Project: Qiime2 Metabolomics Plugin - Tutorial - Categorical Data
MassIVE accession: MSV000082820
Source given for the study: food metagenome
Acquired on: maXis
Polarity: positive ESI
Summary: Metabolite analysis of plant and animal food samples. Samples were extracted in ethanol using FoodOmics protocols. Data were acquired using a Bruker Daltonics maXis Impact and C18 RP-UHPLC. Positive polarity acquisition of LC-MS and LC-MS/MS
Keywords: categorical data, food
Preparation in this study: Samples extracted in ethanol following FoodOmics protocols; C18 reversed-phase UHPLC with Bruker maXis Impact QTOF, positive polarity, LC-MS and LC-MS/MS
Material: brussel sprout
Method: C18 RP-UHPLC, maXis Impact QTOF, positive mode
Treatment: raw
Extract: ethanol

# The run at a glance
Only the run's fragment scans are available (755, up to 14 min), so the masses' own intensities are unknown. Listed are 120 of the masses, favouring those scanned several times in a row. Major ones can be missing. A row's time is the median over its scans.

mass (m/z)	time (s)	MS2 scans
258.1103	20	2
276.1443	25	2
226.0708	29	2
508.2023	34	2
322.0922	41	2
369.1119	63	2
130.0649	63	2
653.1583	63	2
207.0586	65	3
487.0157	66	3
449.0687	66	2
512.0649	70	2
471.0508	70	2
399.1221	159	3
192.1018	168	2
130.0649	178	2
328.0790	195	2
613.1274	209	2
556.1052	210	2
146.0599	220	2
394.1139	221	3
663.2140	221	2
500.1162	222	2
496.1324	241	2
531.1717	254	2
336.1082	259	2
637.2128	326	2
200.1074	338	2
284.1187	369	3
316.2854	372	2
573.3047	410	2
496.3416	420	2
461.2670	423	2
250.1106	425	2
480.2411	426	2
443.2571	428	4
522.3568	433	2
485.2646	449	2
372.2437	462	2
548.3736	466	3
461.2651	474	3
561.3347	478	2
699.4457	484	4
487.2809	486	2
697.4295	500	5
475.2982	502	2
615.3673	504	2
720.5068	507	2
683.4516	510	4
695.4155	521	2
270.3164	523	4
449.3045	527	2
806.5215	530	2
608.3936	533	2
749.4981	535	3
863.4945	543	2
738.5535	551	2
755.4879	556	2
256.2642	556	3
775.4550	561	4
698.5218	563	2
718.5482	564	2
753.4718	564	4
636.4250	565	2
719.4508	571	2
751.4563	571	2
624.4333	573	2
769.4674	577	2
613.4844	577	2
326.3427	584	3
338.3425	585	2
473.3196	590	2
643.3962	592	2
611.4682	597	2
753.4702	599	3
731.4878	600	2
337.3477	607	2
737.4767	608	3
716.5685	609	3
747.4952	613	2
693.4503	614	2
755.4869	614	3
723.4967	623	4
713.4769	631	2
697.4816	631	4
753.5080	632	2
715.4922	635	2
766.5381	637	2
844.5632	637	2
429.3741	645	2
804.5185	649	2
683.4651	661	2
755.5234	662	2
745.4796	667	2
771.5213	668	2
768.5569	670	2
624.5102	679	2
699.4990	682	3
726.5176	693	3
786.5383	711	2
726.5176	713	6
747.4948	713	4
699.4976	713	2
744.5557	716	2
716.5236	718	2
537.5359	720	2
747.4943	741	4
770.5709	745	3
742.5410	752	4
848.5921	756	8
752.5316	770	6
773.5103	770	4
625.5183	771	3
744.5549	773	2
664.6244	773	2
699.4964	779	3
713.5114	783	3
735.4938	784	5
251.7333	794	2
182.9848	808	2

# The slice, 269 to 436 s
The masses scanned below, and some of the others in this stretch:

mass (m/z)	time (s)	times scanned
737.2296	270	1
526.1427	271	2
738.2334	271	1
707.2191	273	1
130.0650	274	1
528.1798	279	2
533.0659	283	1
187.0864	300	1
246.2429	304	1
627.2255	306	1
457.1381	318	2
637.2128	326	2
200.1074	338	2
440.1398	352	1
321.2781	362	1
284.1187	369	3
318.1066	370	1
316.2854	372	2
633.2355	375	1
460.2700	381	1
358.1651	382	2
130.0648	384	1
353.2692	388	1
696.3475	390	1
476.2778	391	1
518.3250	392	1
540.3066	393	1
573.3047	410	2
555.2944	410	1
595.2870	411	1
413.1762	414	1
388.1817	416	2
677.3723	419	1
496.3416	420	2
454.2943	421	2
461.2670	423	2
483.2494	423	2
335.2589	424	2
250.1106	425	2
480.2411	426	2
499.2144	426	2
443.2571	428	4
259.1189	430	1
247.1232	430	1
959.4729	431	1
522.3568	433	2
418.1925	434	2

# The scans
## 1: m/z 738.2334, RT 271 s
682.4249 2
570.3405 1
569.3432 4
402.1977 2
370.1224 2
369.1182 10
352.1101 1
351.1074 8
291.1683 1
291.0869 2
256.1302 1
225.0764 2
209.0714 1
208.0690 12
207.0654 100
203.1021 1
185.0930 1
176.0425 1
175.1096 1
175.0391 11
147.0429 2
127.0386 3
[M+H-H2O]+ of C34H42O19; a weak lead is COc1cc(C=CC(=O)OC2C(OC3(CO)OC(CO)C(O)C3OC(=O)C=Cc3cc(OC)c(O)c(OC)c3)OC(CO)C(O)C2O)cc(OC)c1O or something close to it. What was isolated is the M+1 isotope of that ion.

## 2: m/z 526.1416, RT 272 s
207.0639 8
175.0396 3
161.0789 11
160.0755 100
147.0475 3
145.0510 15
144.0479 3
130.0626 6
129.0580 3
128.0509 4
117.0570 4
Formula candidates: C27H23F3N3O3S+ 0.45.

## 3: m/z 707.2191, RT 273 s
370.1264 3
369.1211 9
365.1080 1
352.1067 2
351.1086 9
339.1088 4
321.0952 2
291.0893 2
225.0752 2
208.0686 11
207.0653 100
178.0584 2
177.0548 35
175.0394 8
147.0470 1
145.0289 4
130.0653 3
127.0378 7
Composition C33H39O17+; not identified further. Likely class: Cinnamic acids and derivatives.
Chance of each structure for C33H40O18 [M+H-H2O]+: 2-Feruloyl-1-sinapoylgentiobiose, COc1cc(C=CC(=O)OC2C(OC(=O)C=Cc3cc(OC)c(O)c(OC)c3)OC(COC3OC(CO)C(O)C(O)C3O)C(O)C2O)ccc1O (6%); Arillanin A, COc1cc(C=CC(=O)OC2C(O)C(CO)OC2(CO)OC2OC(COC(=O)C=Cc3cc(OC)c(O)c(OC)c3)C(O)C(O)C2O)ccc1O (4%); COc1cc(C=CC(=O)OC2C(O)C(CO)OC(OC3(CO)OC(COC(=O)C=Cc4cc(OC)c(O)c(OC)c4)C(O)C3O)C2O)ccc1O (3%); not listed (87%)
Annotated peaks: m/z 351.1086 C17H19O8+; m/z 207.0653 C11H11O4+; m/z 177.0548 C10H9O3+; m/z 175.0394 C10H7O3+; m/z 127.0378 C6H7O3+

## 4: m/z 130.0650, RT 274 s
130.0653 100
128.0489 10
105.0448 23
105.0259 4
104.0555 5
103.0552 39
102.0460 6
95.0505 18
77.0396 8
Quinoline, C9H7N, [M+H]+, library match (level 2). SMILES c1cccc2ncccc12 The spectrum does not separate it from Isoquinoline (c1ccc2cnccc2c1).
Annotated peaks: m/z 130.0653 precursor; m/z 103.0552 C8H7+ loss of HCN; m/z 102.0460 C8H6+•; m/z 77.0396 C6H5+ loss of C3H3N

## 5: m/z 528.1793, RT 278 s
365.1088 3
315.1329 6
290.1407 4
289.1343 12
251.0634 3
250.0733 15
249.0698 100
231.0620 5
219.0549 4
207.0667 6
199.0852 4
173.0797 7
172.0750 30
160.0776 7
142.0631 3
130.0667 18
C26H30N3O7S+; most likely C26H29N3O7S as [M+H]+. No structure assigned.
Annotated peaks: m/z 315.1329 C17H19N2O4+; m/z 289.1343 C19H17N2O+; m/z 231.0620 C8H11N2O6+; m/z 199.0852 C12H11N2O+; m/z 172.0750 C11H10NO+

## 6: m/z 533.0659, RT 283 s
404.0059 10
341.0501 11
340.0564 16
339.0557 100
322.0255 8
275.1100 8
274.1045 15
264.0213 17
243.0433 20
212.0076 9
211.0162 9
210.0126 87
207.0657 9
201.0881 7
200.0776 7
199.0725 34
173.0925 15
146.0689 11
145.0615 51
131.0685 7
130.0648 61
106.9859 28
By mass alone: 130.0648 C9H8N+. Commonly read as 130.0648 (indole methylene), though other structures fit.

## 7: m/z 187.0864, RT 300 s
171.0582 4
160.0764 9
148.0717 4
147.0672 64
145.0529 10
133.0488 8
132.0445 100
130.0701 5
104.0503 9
C11H11N2O+; most likely C11H10N2O as [M+H]+. No structure assigned.
Chance of each structure for C11H10N2O [M+H]+: 2-(5-methoxy-1H-indol-3-yl)acetonitrile, COc1ccc2[nH]cc(CC#N)c2c1 (44%); COc1ccc2c(CC#N)c[nH]c2c1 (13%); Caulilexin C, COn1cc(CC#N)c2ccccc21 (4%); COc1cccc2[nH]cc(CC#N)c12 (4%); not listed (35%)
Annotated peaks: m/z 160.0764 C10H10NO+ loss of HCN; m/z 147.0672 C9H9NO+•; m/z 145.0529 C9H7NO+•; m/z 132.0445 C8H6NO+ loss of C3H5N; m/z 104.0503 C7H6N+ loss of C4H5NO

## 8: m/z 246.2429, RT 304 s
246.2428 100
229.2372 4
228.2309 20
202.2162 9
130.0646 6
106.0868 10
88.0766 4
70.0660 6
Composition C14H32NO2+; not identified further.
Annotated peaks: m/z 246.2428 precursor; m/z 228.2309 C14H30NO+ loss of H2O; m/z 202.2162 C12H28NO+ loss of C2H4O

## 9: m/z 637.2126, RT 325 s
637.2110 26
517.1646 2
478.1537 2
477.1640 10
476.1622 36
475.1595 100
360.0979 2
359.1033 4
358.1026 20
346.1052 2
Formula candidates: C34H39O8P2+ 0.13. Precursor loses C6H10O5 to 475.1595.

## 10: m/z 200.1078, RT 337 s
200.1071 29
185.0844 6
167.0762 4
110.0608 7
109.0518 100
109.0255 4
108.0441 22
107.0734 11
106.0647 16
[M+H]+ of C13H13NO; a weak lead is 3-(4-methylanilino)phenol, Cc1ccc(Nc2cccc(O)c2)cc1 or something close to it.
Annotated peaks: m/z 200.1071 precursor; m/z 110.0608 C6H8NO+ loss of C7H6; m/z 109.0518 C6H7NO+•; m/z 108.0441 C6H6NO+ loss of C7H8; m/z 107.0734 C7H9N+•; m/z 106.0647 C7H8N+ loss of C6H6O

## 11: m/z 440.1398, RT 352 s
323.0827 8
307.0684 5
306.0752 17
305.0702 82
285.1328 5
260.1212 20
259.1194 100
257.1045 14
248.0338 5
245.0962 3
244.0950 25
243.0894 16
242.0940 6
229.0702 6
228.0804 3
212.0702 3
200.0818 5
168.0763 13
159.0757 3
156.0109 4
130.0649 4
Best ion formula, uncertain: C21H22N5O4S+.
Annotated peaks: m/z 305.0702 C13H13N4O3S+ loss of C8H9NO; m/z 259.1194 C13H15N4O2+ loss of C8H7NO2S; m/z 229.0702 C11H9N4O2+; m/z 168.0763 C7H10N3O2+; m/z 130.0649 C9H8N+

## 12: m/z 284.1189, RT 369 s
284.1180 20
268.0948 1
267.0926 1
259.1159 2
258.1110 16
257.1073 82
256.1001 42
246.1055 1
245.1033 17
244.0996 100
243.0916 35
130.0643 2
Composition C19H14N3+; not identified further.
Annotated peaks: m/z 284.1180 precursor; m/z 257.1073 C18H13N2+ loss of HCN; m/z 256.1001 C18H12N2+•; m/z 244.0996 C17H12N2+•; m/z 243.0916 C17H11N2+ loss of C2H3N

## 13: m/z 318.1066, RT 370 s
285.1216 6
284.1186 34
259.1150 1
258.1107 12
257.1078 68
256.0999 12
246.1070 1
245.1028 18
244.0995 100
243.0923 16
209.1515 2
C19H16N3S+; most likely C19H15N3S as [M+H]+. No structure assigned.
Annotated peaks: m/z 284.1186 C19H14N3+ loss of H2S; m/z 257.1078 C18H13N2+ loss of CH3NS; m/z 256.0999 C18H12N2+•; m/z 244.0995 C17H12N2+•; m/z 243.0923 C17H11N2+ loss of C2H5NS

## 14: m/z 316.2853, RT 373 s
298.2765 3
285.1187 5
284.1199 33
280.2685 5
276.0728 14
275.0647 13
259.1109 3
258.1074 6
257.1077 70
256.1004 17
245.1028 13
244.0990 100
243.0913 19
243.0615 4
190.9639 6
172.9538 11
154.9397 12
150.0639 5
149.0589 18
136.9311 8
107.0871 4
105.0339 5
Best ion formula, uncertain: C18H38NO3+. This spectrum alone may not be enough to confirm it. Some main peaks are unassigned, so the spectrum may be mixed.

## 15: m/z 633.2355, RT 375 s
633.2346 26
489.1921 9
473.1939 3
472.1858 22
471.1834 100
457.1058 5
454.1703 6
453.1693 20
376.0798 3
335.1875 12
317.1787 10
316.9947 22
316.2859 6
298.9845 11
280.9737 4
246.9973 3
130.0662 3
Precursor loses C6H10O5 to 471.1834, C6H12O6 to 453.1693.

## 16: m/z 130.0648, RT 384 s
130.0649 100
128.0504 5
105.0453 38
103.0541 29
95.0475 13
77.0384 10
Composition C9H8N+; not identified further.

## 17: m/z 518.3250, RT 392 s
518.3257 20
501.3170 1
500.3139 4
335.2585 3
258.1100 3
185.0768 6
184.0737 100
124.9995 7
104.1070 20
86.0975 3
lysophosphatidylcholine; LPC 18:3; C26H48NO7P; [M+H]+. Double-bond position and branching are not determined.
Annotated peaks: m/z 518.3257 precursor; m/z 500.3139 C26H47NO6P+ loss of H2O; m/z 184.0737 C5H15NO4P+; m/z 124.9995 C2H6O4P+; m/z 104.1070 C5H14NO+

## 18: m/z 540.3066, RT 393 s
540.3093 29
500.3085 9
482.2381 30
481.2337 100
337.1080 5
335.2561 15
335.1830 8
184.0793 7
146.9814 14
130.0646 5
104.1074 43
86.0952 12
Appears at about the same time as scan 17, and the two masses fit one molecule, C26H48NO7P, as [M+H]+ there and [M+Na]+ here. So this ion is probably C26H48NNaO7P+.
Annotated peaks: m/z 540.3093 precursor; m/z 481.2337 C23H39NaO7P+ loss of C3H9N; m/z 146.9814 C2H5NaO4P+; m/z 130.0646 C9H8N+; m/z 104.1074 C5H14NO+; m/z 86.0952 C5H12N+

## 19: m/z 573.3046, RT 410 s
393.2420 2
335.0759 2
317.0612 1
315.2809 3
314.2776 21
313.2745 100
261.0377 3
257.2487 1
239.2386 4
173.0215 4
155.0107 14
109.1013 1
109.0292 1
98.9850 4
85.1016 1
Probably LPI 16:0, C25H49O12P, as [M+H]+.
Annotated peaks: m/z 313.2745 C19H37O3+; m/z 239.2386 C16H31O+; m/z 155.0107 C3H8O5P+

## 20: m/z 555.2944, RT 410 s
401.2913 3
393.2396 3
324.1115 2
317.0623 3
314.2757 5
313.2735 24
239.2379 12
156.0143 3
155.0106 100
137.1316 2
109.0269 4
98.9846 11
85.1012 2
Probably LPI 16:0, C25H49O12P, as [M+H-H2O]+.
Annotated peaks: m/z 313.2735 C19H37O3+; m/z 239.2379 C16H31O+; m/z 155.0106 C3H8O5P+; m/z 98.9846 H4O4P+

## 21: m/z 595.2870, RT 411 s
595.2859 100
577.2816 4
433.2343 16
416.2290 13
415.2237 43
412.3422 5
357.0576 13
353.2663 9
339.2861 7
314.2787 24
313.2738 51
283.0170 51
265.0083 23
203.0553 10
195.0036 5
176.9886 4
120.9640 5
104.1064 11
Appears at about the same time as scan 19, and together they fit one molecule, C25H49O12P, as [M+H]+ there and [M+Na]+ here. Probably LPI 16:0, C25H49O12P, as [M+Na]+.
Annotated peaks: m/z 595.2859 precursor; m/z 415.2237 C19H37NaO6P+ loss of C6H12O6; m/z 339.2861 C19H40NaO3+; m/z 313.2738 C19H37O3+; m/z 265.0083 C6H11NaO8P+; m/z 203.0553 C8H11O6+

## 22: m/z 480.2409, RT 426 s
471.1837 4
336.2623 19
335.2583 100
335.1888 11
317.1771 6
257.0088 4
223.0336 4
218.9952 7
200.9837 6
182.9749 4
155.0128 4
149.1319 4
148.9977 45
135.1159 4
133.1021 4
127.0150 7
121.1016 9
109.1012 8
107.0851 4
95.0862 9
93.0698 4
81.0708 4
By mass alone: 121.1016 C9H13+, 109.1012 C8H13+, 95.0862 C7H11+.

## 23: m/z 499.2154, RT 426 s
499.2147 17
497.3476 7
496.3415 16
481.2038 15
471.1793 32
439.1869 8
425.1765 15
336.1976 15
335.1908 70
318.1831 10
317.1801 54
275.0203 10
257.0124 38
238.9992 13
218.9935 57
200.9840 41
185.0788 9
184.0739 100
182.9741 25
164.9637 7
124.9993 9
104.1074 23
Precursor loses H2O to 481.2038. By mass alone: 104.1074 C5H14NO+. Commonly read as 104.1074 (choline), though other structures fit.

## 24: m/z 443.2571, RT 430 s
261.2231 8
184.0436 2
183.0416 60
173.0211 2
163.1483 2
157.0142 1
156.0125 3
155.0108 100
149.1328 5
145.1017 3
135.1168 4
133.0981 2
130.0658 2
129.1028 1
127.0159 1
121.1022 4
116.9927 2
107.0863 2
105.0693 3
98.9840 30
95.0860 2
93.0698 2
Formula candidates: C23H40O6P+ 0.57. Top candidate: [M+H]+ of C23H39O6P. If C23H40O6P+: assigned product ions: 261.2231 C18H29O+, 183.0416 C5H12O5P+, 155.0108 C3H8O5P+, 149.1328 C11H17+, 135.1168 C10H15+, 98.9840 H4O4P+.

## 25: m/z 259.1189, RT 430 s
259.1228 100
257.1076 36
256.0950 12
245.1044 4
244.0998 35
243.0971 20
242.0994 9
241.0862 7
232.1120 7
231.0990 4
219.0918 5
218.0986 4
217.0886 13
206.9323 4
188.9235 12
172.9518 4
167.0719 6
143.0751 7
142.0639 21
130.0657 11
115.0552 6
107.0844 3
By mass alone: 130.0657 C9H8N+. Commonly read as 130.0657 (indole methylene), though other structures fit.

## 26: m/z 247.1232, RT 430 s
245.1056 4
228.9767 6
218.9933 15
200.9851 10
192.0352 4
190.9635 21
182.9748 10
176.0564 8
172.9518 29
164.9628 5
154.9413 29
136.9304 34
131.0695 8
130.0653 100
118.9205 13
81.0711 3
C17H15N2+; most likely C17H14N2 as [M+H]+. No structure assigned. Some main peaks are unassigned, so the spectrum may be mixed.

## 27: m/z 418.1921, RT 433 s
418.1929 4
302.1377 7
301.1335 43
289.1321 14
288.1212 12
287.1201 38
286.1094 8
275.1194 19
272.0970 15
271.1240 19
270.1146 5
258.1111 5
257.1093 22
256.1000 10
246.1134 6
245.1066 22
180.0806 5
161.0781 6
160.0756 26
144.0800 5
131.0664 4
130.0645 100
No annotation.

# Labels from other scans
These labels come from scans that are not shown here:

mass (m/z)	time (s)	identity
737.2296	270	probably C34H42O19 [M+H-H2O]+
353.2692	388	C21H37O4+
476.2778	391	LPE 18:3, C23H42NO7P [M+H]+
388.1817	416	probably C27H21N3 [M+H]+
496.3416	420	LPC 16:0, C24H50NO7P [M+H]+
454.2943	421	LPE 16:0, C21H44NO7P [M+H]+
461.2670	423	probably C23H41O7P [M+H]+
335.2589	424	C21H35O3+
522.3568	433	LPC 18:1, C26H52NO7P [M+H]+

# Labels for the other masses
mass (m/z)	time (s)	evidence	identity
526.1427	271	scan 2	not assigned
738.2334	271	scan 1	perhaps an isotope peak of C34H41O18+
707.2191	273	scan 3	C33H39O17+
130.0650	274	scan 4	putatively Quinoline or an isomer, C9H7N [M+H]+
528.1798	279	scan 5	probably C26H29N3O7S [M+H]+
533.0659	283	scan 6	not assigned
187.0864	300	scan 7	probably C11H10N2O [M+H]+
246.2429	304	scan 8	C14H32NO2+
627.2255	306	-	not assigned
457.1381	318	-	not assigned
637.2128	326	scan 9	not assigned
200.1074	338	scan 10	tentatively 3-(4-methylanilino)phenol or an isomer, C13H13NO [M+H]+
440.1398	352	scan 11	tentatively C21H22N5O4S+
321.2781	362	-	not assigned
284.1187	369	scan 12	C19H14N3+
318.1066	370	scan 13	probably C19H15N3S [M+H]+
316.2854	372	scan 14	tentatively C18H38NO3+ (the spectrum may be mixed)
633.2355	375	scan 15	not assigned
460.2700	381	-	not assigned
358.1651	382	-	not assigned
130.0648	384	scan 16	probably C9H8N+
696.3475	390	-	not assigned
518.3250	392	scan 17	LPC 18:3, C26H48NO7P [M+H]+
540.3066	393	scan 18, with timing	probably [M+Na]+ of the molecule that gives 518.3250 (LPC 18:3)
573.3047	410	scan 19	likely LPI 16:0, C25H49O12P [M+H]+
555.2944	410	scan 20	likely LPI 16:0, C25H49O12P [M+H-H2O]+
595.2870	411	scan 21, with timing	probably [M+Na]+ of the molecule that gives 573.3047 (likely LPI 16:0)
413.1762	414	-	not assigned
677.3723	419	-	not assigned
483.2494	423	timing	probably [M+Na]+ of the molecule that gives 461.2670 (C23H41O7P)
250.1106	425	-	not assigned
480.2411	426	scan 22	not assigned
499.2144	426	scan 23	not assigned
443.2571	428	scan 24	not assigned
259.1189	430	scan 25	not assigned
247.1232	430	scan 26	probably C17H14N2 [M+H]+ (the spectrum may be mixed)
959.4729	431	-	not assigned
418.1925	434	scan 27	not assigned

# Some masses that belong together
- At 392 s, 2 masses probably come from one molecule, LPC 18:3 (C26H48NO7P): 518.3250 [M+H]+ and 540.3066 [M+Na]+.
- At 410 s, 2 masses probably come from one molecule, likely LPI 16:0 (C25H49O12P): 573.3047 [M+H]+ and 595.2870 [M+Na]+.
- At 423 s, 2 masses probably come from one molecule, C23H41O7P: 461.2670 [M+H]+ and 483.2494 [M+Na]+.